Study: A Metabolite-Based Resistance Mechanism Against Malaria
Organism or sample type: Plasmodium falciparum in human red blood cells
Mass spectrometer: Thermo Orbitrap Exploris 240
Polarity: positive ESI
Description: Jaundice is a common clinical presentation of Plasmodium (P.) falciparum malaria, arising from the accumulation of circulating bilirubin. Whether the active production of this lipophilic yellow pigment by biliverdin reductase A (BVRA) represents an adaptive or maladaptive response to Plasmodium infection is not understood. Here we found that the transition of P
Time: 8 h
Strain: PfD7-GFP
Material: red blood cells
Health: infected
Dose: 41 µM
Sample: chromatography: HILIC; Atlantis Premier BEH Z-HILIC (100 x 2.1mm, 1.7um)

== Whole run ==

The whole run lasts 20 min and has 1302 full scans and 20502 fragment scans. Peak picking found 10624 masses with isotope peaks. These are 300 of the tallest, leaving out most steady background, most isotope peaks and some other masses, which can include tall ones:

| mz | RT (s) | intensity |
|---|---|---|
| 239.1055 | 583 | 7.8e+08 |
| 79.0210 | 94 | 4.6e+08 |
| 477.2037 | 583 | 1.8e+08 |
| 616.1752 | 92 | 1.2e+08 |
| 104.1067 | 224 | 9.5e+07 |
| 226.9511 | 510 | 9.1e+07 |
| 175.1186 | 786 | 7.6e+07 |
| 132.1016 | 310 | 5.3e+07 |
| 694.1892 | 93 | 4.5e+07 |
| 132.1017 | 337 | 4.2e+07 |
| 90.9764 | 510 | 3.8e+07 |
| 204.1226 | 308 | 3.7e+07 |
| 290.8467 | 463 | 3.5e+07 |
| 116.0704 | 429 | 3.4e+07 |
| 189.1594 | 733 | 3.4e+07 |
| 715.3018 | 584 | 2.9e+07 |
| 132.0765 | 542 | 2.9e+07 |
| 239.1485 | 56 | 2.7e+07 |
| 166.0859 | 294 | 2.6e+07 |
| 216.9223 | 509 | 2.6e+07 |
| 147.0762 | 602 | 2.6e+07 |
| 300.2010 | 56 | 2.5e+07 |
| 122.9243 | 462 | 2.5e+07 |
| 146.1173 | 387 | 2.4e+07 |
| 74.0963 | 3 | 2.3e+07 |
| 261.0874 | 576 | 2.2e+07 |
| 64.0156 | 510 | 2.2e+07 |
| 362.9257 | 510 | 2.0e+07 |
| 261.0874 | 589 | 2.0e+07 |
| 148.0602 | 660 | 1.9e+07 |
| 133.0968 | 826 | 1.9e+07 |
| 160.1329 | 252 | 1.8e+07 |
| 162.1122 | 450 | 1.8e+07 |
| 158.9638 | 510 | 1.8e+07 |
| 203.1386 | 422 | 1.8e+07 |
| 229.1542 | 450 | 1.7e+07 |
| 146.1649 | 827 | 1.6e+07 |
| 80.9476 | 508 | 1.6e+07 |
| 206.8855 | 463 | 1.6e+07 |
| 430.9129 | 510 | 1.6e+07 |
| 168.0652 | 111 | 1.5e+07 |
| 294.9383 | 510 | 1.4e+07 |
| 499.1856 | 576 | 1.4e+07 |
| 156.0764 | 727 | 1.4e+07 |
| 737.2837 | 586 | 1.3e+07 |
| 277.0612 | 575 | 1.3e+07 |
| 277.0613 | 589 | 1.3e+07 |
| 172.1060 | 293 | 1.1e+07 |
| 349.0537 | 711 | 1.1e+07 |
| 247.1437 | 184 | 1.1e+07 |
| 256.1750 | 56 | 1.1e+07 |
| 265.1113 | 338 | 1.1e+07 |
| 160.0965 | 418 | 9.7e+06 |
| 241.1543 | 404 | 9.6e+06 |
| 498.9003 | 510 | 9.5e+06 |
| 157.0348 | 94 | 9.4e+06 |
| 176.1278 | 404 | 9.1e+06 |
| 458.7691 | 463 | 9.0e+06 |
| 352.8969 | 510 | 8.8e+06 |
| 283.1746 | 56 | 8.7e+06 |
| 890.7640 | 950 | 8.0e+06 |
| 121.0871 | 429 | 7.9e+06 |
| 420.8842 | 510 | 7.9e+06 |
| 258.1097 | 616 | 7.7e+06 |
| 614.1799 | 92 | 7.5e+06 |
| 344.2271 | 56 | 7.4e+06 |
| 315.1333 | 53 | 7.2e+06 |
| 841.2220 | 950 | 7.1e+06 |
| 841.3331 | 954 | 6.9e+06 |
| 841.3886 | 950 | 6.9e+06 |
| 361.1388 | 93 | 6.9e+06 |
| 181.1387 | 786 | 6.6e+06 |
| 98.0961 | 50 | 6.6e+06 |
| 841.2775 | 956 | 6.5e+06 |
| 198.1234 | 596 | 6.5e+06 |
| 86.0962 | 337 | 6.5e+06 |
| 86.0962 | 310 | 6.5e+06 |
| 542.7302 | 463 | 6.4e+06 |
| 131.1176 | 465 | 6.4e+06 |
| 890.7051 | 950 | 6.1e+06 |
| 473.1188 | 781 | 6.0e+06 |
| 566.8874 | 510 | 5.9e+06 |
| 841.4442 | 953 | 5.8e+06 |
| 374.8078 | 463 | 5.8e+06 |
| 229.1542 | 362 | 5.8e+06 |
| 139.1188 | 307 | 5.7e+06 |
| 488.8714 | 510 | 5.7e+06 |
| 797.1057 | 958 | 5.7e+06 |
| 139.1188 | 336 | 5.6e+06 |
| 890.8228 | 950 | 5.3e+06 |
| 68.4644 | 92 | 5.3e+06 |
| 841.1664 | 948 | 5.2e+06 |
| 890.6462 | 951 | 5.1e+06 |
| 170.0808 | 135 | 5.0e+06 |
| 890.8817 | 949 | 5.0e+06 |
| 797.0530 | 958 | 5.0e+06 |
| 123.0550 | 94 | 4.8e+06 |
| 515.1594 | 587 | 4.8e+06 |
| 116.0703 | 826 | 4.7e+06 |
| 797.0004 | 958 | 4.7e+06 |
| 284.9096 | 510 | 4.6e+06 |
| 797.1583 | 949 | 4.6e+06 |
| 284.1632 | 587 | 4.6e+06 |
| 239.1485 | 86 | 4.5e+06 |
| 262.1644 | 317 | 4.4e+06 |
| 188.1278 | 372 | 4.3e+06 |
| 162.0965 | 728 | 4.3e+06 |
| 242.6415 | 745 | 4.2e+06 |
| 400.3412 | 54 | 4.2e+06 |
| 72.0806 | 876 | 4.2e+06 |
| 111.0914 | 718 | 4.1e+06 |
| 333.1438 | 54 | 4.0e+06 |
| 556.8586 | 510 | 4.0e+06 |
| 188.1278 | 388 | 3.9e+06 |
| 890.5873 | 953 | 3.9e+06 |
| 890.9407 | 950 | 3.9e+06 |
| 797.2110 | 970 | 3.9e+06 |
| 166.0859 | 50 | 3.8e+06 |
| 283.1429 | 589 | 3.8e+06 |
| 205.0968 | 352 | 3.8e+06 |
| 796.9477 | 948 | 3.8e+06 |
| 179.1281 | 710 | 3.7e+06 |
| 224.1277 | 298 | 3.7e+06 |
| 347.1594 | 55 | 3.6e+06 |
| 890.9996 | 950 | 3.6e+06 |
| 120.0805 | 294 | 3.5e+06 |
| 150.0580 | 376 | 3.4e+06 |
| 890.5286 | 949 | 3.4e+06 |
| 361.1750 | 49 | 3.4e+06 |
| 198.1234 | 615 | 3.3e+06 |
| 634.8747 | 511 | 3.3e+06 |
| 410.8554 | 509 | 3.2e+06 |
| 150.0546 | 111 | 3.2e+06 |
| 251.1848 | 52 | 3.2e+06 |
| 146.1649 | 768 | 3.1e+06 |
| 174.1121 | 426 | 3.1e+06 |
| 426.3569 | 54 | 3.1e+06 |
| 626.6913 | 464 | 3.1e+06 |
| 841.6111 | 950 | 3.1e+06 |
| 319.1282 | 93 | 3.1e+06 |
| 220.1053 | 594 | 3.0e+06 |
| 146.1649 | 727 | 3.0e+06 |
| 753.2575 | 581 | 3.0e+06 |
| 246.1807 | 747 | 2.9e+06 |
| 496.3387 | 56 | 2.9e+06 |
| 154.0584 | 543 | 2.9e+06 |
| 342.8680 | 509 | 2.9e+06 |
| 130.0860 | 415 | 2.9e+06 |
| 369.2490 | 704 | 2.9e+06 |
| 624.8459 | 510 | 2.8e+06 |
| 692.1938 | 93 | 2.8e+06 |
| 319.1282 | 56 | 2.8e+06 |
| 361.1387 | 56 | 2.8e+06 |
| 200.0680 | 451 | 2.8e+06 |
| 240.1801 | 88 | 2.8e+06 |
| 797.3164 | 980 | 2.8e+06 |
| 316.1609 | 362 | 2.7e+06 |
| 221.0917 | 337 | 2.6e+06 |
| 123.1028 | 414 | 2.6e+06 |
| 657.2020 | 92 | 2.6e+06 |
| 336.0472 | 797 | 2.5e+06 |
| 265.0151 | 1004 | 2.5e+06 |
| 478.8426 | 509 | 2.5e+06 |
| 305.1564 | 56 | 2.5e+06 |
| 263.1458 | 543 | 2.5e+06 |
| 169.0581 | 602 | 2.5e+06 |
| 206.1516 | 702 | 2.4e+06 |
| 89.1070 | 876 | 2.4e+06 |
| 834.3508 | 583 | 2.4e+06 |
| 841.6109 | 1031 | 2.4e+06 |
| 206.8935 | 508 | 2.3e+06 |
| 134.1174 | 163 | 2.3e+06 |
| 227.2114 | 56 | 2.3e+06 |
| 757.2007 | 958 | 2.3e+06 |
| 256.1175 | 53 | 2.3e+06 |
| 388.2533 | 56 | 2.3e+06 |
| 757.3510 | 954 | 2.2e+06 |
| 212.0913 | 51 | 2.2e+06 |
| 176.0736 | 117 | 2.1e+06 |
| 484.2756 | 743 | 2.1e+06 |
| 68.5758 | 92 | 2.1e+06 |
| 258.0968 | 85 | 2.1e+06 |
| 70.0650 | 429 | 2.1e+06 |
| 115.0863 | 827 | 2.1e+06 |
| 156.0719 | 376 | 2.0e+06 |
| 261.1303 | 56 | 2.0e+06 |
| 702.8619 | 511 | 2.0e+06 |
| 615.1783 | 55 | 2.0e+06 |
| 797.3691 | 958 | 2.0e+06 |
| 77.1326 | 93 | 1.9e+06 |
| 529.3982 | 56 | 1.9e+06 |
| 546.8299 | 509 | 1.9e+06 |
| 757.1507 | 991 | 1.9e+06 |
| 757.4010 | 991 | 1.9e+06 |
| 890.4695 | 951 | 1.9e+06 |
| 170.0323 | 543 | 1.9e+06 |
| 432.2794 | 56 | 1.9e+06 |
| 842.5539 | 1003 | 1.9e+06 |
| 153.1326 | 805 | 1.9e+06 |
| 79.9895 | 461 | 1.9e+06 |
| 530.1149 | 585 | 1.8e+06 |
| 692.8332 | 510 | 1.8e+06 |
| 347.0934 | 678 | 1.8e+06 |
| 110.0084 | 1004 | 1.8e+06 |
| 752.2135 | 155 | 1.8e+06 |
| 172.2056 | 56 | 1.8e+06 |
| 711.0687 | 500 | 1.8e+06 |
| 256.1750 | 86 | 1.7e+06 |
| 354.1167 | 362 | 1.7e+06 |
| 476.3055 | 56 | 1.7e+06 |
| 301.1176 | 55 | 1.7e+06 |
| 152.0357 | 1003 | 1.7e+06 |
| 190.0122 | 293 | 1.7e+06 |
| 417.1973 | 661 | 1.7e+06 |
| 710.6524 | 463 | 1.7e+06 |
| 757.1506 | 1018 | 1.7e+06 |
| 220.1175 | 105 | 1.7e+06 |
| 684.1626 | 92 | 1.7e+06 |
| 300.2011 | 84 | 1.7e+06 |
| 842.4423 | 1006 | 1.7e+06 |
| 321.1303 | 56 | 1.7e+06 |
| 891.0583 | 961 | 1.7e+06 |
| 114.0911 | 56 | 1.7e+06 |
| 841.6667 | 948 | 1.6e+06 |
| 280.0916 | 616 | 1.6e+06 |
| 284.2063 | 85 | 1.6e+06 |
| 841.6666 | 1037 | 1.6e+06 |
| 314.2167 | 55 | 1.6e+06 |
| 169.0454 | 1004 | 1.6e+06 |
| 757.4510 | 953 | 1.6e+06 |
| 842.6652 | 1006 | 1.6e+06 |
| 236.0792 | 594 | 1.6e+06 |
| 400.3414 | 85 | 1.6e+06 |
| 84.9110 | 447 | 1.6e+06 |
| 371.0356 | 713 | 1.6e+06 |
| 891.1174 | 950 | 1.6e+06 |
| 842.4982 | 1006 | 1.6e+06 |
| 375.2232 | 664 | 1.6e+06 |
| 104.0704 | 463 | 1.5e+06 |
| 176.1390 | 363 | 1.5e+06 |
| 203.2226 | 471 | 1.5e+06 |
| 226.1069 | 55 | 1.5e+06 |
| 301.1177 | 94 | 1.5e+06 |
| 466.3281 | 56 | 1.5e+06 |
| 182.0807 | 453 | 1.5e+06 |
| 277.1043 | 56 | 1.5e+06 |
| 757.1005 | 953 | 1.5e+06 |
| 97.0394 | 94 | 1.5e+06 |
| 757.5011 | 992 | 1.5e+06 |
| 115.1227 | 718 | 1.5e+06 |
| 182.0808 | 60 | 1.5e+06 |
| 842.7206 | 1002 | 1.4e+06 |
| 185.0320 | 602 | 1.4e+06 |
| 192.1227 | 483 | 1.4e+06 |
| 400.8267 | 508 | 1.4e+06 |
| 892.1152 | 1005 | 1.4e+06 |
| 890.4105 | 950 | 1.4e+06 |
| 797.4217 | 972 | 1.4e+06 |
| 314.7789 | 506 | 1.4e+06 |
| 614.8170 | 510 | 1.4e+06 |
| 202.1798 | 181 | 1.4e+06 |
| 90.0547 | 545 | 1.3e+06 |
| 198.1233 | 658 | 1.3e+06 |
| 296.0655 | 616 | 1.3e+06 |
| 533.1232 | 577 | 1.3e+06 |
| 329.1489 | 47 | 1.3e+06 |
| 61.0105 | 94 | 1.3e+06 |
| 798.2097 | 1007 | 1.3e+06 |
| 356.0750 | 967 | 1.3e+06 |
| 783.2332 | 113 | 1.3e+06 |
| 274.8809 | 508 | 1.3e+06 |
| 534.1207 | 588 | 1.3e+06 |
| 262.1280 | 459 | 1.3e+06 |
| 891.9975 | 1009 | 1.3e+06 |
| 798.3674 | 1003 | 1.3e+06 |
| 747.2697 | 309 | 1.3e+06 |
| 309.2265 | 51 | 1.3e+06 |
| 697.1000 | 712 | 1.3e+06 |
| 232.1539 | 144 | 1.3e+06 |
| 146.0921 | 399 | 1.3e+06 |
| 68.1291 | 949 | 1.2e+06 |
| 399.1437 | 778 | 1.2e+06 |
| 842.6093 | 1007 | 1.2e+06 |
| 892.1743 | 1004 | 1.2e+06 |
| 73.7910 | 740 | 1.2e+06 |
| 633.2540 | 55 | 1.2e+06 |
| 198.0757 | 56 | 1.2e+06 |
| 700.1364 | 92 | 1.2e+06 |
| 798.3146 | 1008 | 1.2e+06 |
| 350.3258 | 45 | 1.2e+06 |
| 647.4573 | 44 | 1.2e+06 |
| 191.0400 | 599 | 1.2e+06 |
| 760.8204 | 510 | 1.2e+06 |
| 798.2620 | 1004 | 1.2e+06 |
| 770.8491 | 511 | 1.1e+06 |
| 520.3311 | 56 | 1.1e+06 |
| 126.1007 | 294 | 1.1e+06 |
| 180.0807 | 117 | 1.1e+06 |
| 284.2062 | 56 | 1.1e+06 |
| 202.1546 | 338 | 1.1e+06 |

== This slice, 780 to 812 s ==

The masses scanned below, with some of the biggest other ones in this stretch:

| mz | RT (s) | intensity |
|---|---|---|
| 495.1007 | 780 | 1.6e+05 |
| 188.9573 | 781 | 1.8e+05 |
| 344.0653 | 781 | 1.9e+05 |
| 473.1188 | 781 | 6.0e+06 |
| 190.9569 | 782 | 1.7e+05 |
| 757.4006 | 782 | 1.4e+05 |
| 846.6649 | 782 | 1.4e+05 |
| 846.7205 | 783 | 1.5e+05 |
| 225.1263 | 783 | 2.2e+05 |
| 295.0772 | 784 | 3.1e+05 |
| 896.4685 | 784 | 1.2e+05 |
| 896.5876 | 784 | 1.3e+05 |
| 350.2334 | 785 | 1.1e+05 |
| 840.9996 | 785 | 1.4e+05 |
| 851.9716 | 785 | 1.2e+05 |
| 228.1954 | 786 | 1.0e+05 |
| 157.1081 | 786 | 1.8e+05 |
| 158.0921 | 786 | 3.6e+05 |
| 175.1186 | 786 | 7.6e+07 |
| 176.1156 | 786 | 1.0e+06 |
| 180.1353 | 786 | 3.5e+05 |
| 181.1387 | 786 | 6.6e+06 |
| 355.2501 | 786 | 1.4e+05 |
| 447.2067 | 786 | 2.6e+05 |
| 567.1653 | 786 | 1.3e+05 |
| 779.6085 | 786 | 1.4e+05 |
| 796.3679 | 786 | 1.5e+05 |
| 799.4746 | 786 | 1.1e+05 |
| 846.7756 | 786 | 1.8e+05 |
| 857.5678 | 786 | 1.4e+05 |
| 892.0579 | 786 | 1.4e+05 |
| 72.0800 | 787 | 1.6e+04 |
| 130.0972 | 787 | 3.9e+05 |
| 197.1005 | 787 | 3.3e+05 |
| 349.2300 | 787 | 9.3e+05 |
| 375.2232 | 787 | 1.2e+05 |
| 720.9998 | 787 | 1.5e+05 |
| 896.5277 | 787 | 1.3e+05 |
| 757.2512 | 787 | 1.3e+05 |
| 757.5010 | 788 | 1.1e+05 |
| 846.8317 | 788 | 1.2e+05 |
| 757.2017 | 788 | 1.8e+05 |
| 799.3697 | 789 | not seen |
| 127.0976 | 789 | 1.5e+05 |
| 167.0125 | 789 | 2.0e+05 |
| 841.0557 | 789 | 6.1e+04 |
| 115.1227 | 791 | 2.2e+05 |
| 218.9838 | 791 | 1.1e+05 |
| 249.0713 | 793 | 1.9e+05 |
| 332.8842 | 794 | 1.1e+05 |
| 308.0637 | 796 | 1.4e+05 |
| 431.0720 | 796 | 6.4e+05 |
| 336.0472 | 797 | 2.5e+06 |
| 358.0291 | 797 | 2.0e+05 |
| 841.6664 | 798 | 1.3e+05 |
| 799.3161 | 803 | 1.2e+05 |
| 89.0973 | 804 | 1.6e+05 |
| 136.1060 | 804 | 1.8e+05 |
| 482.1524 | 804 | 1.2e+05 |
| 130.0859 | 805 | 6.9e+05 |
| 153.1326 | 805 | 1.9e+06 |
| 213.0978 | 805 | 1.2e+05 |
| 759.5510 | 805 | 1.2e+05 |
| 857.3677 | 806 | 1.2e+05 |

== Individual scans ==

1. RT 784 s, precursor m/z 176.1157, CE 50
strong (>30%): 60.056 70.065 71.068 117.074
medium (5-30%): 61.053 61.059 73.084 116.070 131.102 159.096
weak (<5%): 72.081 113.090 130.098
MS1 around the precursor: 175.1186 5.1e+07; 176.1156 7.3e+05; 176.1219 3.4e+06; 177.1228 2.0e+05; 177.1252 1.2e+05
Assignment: By mass alone: 116.070 C5H10NO2+, 70.065 C4H8N+. Commonly read as 70.065 (proline immonium), though other structures fit. Formula: undetermined. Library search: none. The spectrum may be mixed.

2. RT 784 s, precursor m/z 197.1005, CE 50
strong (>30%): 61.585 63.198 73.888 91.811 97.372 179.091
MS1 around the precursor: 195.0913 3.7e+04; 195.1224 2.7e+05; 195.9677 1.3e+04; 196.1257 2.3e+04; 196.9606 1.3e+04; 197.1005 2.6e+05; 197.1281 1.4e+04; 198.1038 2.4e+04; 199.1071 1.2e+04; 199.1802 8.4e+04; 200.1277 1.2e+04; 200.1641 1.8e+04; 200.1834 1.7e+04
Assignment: Ion formula C6H14N4NaO2+; adduct and structure open. This scan alone may not settle the call. Some main peaks are unassigned, so the spectrum may be mixed.

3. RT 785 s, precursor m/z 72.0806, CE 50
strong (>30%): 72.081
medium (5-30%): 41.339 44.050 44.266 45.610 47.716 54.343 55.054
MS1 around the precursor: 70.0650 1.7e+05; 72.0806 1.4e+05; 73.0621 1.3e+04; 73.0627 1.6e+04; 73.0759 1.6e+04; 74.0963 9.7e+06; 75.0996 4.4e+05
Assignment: Likely formula C4H9N ([M+H]+, ion C4H10N+).

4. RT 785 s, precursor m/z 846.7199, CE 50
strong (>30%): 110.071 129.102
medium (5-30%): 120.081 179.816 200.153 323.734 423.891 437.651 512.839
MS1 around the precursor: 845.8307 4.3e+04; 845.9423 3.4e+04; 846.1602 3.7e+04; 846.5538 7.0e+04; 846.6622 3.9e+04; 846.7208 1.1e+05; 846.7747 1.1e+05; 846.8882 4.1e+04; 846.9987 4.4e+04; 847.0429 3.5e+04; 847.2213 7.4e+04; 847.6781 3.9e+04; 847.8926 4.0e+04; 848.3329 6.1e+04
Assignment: By mass alone: 129.102 C6H13N2O+, 120.081 C8H10N+, 110.071 C5H8N3+. Commonly read as 120.081 (phenylalanine immonium), 110.071 (histidine immonium), though other structures fit. Formula: undetermined. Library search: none. The spectrum may be mixed.

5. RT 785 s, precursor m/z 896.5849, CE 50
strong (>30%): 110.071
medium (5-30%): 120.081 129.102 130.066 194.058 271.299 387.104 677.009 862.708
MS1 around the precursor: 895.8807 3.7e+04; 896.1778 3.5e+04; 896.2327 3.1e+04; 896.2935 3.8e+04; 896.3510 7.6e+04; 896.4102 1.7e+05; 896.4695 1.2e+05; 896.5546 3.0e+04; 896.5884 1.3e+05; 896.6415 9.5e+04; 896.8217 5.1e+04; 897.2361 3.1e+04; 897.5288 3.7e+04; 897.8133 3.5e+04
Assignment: By mass alone: 129.102 C6H13N2O+, 120.081 C8H10N+, 110.071 C5H8N3+. Commonly read as 120.081 (phenylalanine immonium), 110.071 (histidine immonium), though other structures fit. Formula: undetermined. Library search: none. The spectrum may be mixed.

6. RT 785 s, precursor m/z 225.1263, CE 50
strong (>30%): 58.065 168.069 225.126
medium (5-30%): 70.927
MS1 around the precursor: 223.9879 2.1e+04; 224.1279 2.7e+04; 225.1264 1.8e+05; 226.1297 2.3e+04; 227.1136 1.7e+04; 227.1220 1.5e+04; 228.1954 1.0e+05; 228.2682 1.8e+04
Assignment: Likely formula C8H20N2O3S ([M+H]+, ion C8H21N2O3S+).
Peak assignments: 225.126 = C8H21N2O3S+ precursor | 168.069 = C5H14NO3S+ (loss of C3H7N) | 58.065 = C3H8N+

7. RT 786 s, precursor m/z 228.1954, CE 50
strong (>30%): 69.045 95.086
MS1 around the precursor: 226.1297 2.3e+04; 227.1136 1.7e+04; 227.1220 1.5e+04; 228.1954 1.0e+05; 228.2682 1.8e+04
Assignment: Ion formula probably C13H26NO2+. This scan alone may not settle the call.
Peak assignments: 95.086 = C7H11+

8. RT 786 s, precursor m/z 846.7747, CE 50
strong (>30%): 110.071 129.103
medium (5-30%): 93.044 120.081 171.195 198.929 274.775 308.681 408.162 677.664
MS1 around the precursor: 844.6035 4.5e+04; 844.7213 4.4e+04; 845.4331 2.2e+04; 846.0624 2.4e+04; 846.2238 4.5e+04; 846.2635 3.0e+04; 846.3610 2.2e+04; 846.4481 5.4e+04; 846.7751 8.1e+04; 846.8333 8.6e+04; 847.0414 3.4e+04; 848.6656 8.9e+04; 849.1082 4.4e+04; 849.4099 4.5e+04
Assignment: By mass alone: 129.103 C6H13N2O+, 120.081 C8H10N+, 110.071 C5H8N3+, 93.044 C5H5N2+. Commonly read as 120.081 (phenylalanine immonium), 110.071 (histidine immonium), though other structures fit. Formula: undetermined. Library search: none. The spectrum may be mixed.

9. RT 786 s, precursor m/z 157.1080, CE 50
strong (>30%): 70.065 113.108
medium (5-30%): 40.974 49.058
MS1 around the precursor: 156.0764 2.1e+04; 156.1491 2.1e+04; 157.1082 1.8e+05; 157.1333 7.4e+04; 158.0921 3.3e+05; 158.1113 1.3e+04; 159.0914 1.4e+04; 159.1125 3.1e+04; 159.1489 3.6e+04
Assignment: Likely formula C6H12N4O ([M+H]+, ion C6H13N4O+). This scan alone may not settle the call.
Peak assignments: 70.065 = C4H8N+ (loss of C2H5N3O)
Structure candidates for C6H14N4O2 [M+H-H2O]+, most likely first: 0.10 Arginine, NC(N)=NCCCC(N)C(=O)O | 0.90 none of these

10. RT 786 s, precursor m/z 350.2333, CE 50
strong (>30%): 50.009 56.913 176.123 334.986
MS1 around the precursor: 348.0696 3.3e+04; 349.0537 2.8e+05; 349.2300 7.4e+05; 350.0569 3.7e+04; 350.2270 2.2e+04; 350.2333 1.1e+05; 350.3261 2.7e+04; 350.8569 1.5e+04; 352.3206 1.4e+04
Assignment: Ion formula C12H29N8O4+; adduct and structure open. What was isolated is the M+1 isotope of that ion.

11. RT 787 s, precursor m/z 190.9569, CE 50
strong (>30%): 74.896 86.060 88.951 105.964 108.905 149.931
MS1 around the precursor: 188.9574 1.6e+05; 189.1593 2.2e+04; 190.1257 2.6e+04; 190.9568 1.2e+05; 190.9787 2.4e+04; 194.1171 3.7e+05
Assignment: Reads as inorganic or metal-containing ion.

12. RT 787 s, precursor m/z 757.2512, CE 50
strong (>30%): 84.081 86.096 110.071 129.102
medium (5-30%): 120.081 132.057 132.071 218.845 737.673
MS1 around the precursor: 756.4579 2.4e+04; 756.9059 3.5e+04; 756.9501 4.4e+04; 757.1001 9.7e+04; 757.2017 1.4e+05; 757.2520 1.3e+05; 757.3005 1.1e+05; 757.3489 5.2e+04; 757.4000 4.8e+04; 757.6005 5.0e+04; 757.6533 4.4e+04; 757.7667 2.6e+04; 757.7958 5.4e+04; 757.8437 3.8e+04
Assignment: By mass alone: 129.102 C6H13N2O+, 110.071 C5H8N3+, 86.096 C5H12N+, 84.081 C5H10N+. Commonly read as 110.071 (histidine immonium), 86.096 (leucine or isoleucine immonium), 84.081 (lysine or pipecolate immonium), though other structures fit. Formula: undetermined. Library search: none. The spectrum may be mixed.

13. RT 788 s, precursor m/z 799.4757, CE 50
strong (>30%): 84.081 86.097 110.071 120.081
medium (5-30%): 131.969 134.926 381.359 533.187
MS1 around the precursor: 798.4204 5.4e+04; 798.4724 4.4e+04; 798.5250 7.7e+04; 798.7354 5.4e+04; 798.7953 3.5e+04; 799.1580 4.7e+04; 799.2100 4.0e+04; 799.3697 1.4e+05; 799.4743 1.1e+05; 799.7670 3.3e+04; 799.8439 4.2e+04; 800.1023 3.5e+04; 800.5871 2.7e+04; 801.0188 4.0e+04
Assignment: By mass alone: 110.071 C5H8N3+, 86.097 C5H12N+, 84.081 C5H10N+. Commonly read as 110.071 (histidine immonium), 86.097 (leucine or isoleucine immonium), 84.081 (lysine or pipecolate immonium), though other structures fit. Formula: undetermined. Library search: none. The spectrum may be mixed.

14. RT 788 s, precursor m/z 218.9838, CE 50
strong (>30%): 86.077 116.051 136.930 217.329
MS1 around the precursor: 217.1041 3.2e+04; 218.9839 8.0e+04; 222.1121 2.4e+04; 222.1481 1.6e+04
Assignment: Reads as inorganic or metal-containing ion. This scan alone may not settle the call.

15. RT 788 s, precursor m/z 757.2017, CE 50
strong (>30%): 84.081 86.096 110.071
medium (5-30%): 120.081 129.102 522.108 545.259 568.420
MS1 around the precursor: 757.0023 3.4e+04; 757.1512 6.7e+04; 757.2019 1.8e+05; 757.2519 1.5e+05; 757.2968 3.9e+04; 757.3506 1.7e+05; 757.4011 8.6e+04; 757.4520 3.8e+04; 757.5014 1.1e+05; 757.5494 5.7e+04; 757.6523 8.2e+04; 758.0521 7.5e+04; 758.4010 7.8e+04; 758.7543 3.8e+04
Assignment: By mass alone: 129.102 C6H13N2O+, 110.071 C5H8N3+, 86.096 C5H12N+, 84.081 C5H10N+. Commonly read as 110.071 (histidine immonium), 86.096 (leucine or isoleucine immonium), 84.081 (lysine or pipecolate immonium), though other structures fit. Formula: undetermined. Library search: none. The spectrum may be mixed.

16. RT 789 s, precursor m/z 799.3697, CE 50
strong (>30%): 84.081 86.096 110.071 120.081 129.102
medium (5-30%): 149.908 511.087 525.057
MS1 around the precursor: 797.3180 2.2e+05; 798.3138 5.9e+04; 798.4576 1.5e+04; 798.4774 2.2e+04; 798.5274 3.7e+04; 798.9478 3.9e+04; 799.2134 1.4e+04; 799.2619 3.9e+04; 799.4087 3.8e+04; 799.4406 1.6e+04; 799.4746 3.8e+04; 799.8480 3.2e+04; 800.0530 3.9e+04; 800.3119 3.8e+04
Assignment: By mass alone: 129.102 C6H13N2O+, 120.081 C8H10N+, 110.071 C5H8N3+, 86.096 C5H12N+, 84.081 C5H10N+. Commonly read as 120.081 (phenylalanine immonium), 110.071 (histidine immonium), 86.096 (leucine or isoleucine immonium), though other structures fit. Formula: undetermined. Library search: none.

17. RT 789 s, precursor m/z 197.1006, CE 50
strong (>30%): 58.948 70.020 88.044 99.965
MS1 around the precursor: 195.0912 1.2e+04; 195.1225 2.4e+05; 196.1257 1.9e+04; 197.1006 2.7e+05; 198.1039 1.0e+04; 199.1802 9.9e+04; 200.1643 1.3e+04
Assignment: Ion formula C6H14N4NaO2+; adduct and structure open. This scan alone may not settle the call. Some main peaks are unassigned, so the spectrum may be mixed.

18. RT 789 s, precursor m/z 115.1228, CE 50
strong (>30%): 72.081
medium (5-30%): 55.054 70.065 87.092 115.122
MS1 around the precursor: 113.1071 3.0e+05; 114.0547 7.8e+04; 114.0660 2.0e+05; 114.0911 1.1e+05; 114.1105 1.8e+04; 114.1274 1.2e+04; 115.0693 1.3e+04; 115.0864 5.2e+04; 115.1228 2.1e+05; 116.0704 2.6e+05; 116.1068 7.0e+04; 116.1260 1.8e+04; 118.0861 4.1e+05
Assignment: Likely formula C6H14N2 ([M+H]+, ion C6H15N2+).
Peak assignments: 115.122 = C6H15N2+ precursor | 87.092 = C4H11N2+ (loss of C2H4) | 72.081 = C4H10N+ (loss of C2H5N) | 70.065 = C4H8N+ (loss of C2H7N) | 55.054 = C4H7+ (loss of C2H8N2)
Structure candidates for C6H14N2 [M+H]+, most likely first: 0.05 2,4,5-trimethylimidazolidine, CC1NC(C)C(C)N1 | 0.04 2-methyl-1,3-diazepane, CC1NCCCCN1 | 0.04 N'-ethenylbutane-1,4-diamine, C=CNCCCCN | 0.03 2-(aziridin-1-yl)-2-methylpropan-1-amine, CC(C)(CN)N1CC1 | 0.84 none of these

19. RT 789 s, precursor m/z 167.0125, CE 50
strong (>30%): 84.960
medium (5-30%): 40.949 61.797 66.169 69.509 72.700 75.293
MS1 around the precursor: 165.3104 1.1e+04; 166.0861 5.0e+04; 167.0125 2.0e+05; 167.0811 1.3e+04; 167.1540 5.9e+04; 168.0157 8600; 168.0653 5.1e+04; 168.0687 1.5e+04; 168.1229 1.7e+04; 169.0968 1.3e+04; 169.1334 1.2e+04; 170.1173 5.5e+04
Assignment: Reads as inorganic or metal-containing ion. This scan alone may not settle the call.

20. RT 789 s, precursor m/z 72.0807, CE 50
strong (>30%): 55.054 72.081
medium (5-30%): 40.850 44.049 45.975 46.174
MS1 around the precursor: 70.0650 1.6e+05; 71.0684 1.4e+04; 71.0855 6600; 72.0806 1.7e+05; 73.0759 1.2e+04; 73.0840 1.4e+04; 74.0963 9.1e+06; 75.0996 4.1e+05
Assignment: Likely formula C4H9N ([M+H]+, ion C4H10N+).
Peak assignments: 72.081 = C4H10N+ precursor | 55.054 = C4H7+ (loss of NH3) | 44.049 = C2H6N+ (loss of C2H4)
Structure candidates, most likely first: 0.06 Pyrrolidine, C1CCNC1 as [M+H]+ | 0.04 1-aminobutan-2-ol, CCC(O)CN as [M+H-H2O]+ | 0.90 none of these

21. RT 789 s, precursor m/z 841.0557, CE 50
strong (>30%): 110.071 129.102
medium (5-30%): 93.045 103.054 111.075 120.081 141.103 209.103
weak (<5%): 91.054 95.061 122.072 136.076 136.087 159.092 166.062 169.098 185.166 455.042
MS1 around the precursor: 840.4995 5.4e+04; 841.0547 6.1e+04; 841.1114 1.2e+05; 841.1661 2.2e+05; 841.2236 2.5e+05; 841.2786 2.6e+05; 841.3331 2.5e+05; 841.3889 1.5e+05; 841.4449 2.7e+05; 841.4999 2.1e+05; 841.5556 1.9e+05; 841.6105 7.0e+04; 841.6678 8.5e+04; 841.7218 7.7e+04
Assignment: By mass alone: 141.103 C7H13N2O+, 129.102 C6H13N2O+, 120.081 C8H10N+, 110.071 C5H8N3+, 103.054 C8H7+, 93.045 C5H5N2+. Commonly read as 120.081 (phenylalanine immonium), 110.071 (histidine immonium), though other structures fit. Formula: undetermined. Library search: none. The spectrum may be mixed.

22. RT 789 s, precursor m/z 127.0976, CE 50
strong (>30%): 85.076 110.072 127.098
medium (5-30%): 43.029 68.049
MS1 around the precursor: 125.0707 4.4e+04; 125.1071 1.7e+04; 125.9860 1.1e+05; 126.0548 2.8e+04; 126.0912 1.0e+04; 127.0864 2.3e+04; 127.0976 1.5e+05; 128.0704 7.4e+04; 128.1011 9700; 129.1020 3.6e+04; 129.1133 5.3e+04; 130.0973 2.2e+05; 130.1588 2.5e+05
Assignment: Likely formula C5H10N4 ([M+H]+, ion C5H11N4+). Class: Organonitrogen compounds.
Peak assignments: 127.098 = C5H11N4+ precursor | 110.072 = C5H8N3+ (loss of NH3) | 85.076 = C4H9N2+ (loss of CH2N2) | 68.049 = C4H6N+ (loss of CH5N3)
Structure candidates for C5H10N4 [M+H]+, most likely first: 0.49 2-(3-cyanopropyl)guanidine, N#CCCCN=C(N)N | 0.04 5,6-dihydro-1H-pyridazine-2-carboximidamide, N=C(N)N1C=CCCN1 | 0.47 none of these

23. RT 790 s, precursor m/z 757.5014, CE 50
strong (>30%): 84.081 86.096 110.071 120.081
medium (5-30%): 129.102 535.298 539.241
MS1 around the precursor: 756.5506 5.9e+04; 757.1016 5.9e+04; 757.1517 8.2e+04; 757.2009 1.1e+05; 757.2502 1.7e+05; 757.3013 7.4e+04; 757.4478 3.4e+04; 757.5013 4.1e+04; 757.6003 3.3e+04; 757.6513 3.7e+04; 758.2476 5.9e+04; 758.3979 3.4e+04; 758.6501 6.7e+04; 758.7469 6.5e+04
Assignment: By mass alone: 129.102 C6H13N2O+, 120.081 C8H10N+, 110.071 C5H8N3+, 86.096 C5H12N+, 84.081 C5H10N+. Commonly read as 120.081 (phenylalanine immonium), 110.071 (histidine immonium), 86.096 (leucine or isoleucine immonium), though other structures fit. Formula: undetermined. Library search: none. The spectrum may be mixed.

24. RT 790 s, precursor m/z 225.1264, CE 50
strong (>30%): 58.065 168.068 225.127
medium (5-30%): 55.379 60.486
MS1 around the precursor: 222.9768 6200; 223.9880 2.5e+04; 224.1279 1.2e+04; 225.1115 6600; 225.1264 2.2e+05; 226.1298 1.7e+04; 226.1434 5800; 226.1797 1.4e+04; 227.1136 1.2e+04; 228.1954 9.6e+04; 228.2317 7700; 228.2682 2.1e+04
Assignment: Ion formula C8H21N2O3S+; adduct and structure open. Class: Organic sulfonic acids and derivatives.
Peak assignments: 225.127 = C8H21N2O3S+ precursor | 168.068 = C5H14NO3S+ (loss of C3H7N) | 58.065 = C3H8N+

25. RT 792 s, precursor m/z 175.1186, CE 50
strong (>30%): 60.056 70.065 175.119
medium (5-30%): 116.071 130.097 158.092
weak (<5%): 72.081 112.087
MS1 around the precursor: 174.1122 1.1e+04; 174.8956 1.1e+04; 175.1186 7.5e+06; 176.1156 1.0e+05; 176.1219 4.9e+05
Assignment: Appears at about the same time as scan 2, and the two masses fit one molecule, C6H14N4O2, as [M+Na]+ there and [M+H]+ here. Neutral formula C6H14N4O2 ([M+H]+); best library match Arginine, SMILES N=C(N)NCCCC(N)C(=O)O. Compound class: Organic acids and derivatives / Carboxylic acids and derivatives.
Peak assignments: 175.119 = C6H15N4O2+ precursor | 158.092 = C6H12N3O2+ (loss of NH3) | 130.097 = C5H12N3O+ (loss of CH3NO) | 116.071 = C5H10NO2+ (loss of CH5N3) | 112.087 = C5H10N3+ (loss of CH5NO2) | 72.081 = C4H10N+ | 70.065 = C4H8N+

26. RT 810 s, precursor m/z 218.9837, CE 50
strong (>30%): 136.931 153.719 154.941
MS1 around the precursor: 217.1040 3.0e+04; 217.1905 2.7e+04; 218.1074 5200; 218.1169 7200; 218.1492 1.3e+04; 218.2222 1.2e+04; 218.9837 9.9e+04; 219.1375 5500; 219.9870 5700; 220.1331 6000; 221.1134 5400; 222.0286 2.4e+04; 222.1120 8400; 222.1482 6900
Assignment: Reads as inorganic or metal-containing ion. This scan alone may not settle the call.

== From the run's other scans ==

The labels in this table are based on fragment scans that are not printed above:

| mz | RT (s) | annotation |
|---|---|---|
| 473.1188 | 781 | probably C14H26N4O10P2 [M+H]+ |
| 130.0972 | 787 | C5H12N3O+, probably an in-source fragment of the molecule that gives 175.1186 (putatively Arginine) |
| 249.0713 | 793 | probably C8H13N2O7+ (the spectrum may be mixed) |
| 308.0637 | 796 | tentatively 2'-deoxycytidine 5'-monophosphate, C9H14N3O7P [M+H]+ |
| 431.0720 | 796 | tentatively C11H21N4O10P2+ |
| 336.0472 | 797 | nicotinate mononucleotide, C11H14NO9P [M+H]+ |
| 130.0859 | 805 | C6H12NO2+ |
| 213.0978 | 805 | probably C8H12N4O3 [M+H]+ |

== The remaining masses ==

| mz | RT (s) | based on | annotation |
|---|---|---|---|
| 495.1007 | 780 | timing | probably [M+Na]+ of the molecule that gives 473.1188 (C14H26N4O10P2) |
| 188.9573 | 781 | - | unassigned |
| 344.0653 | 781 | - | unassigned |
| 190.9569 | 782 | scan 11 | probably an inorganic or metal-containing ion |
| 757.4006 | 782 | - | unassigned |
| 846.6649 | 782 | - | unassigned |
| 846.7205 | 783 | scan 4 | unassigned |
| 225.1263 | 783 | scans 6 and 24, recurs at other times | probably C8H20N2O3S [M+H]+ (perhaps background, or a peak's tail) |
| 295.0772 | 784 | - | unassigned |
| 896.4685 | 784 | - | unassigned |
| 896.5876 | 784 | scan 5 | unassigned |
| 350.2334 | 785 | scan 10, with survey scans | probably an isotope peak of 349.2300 |
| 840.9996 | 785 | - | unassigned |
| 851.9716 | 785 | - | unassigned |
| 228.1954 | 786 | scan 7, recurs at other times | tentatively C13H26NO2+ (perhaps background, or a peak's tail) |
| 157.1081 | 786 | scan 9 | probably C6H12N4O [M+H]+ |
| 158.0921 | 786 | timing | probably [M+H-NH3]+ of the molecule that gives 175.1186 (putatively Arginine) |
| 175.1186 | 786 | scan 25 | putatively Arginine, C6H14N4O2 [M+H]+ |
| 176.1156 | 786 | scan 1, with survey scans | probably an isotope peak of 175.1186 |
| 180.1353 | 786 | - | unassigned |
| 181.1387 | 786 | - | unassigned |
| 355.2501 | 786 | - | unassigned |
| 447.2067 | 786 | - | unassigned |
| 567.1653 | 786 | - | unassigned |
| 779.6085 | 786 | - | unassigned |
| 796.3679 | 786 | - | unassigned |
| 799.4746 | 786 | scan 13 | unassigned |
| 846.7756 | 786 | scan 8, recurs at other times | unassigned (perhaps background, or a peak's tail) |
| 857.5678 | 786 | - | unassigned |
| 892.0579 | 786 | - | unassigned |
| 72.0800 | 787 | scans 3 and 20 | probably C4H9N [M+H]+ |
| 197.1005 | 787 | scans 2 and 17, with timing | probably [M+Na]+ of the molecule that gives 175.1186 (putatively Arginine) |
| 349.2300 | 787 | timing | probably [2M+H]+ of the molecule that gives 175.1186 (putatively Arginine) |
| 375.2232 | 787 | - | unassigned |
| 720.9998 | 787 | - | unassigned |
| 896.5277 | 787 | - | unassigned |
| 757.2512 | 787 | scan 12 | unassigned |
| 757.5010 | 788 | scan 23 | unassigned |
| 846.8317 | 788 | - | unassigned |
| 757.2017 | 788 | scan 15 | unassigned |
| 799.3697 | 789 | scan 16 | unassigned |
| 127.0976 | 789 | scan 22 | probably C5H10N4 [M+H]+ |
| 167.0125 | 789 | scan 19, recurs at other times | probably an inorganic or metal-containing ion (perhaps background, or a peak's tail) |
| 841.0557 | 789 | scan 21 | unassigned |
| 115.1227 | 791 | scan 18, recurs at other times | probably C6H14N2 [M+H]+ (perhaps background, or a peak's tail) |
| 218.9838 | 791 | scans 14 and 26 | probably an inorganic or metal-containing ion |
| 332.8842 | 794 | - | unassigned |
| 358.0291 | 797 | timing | probably [M+Na]+ of the molecule that gives 336.0472 (nicotinate mononucleotide) |
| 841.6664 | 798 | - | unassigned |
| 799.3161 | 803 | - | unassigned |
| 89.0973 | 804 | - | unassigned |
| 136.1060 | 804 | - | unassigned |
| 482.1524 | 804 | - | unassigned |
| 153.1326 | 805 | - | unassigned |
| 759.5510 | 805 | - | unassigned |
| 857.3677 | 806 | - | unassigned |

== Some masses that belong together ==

- At 781 s, 2 masses probably come from one molecule, C14H26N4O10P2: 473.1188 [M+H]+ and 495.1007 [M+Na]+.
- At 786 s, 5 masses probably come from one molecule, putatively Arginine (C6H14N4O2): 175.1186 [M+H]+, 197.1005 [M+Na]+, 349.2300 [2M+H]+, 158.0921 [M+H-NH3]+ and 130.0972 fragment.
- At 797 s, 2 masses probably come from one molecule, nicotinate mononucleotide (C11H14NO9P): 336.0472 [M+H]+ and 358.0291 [M+Na]+.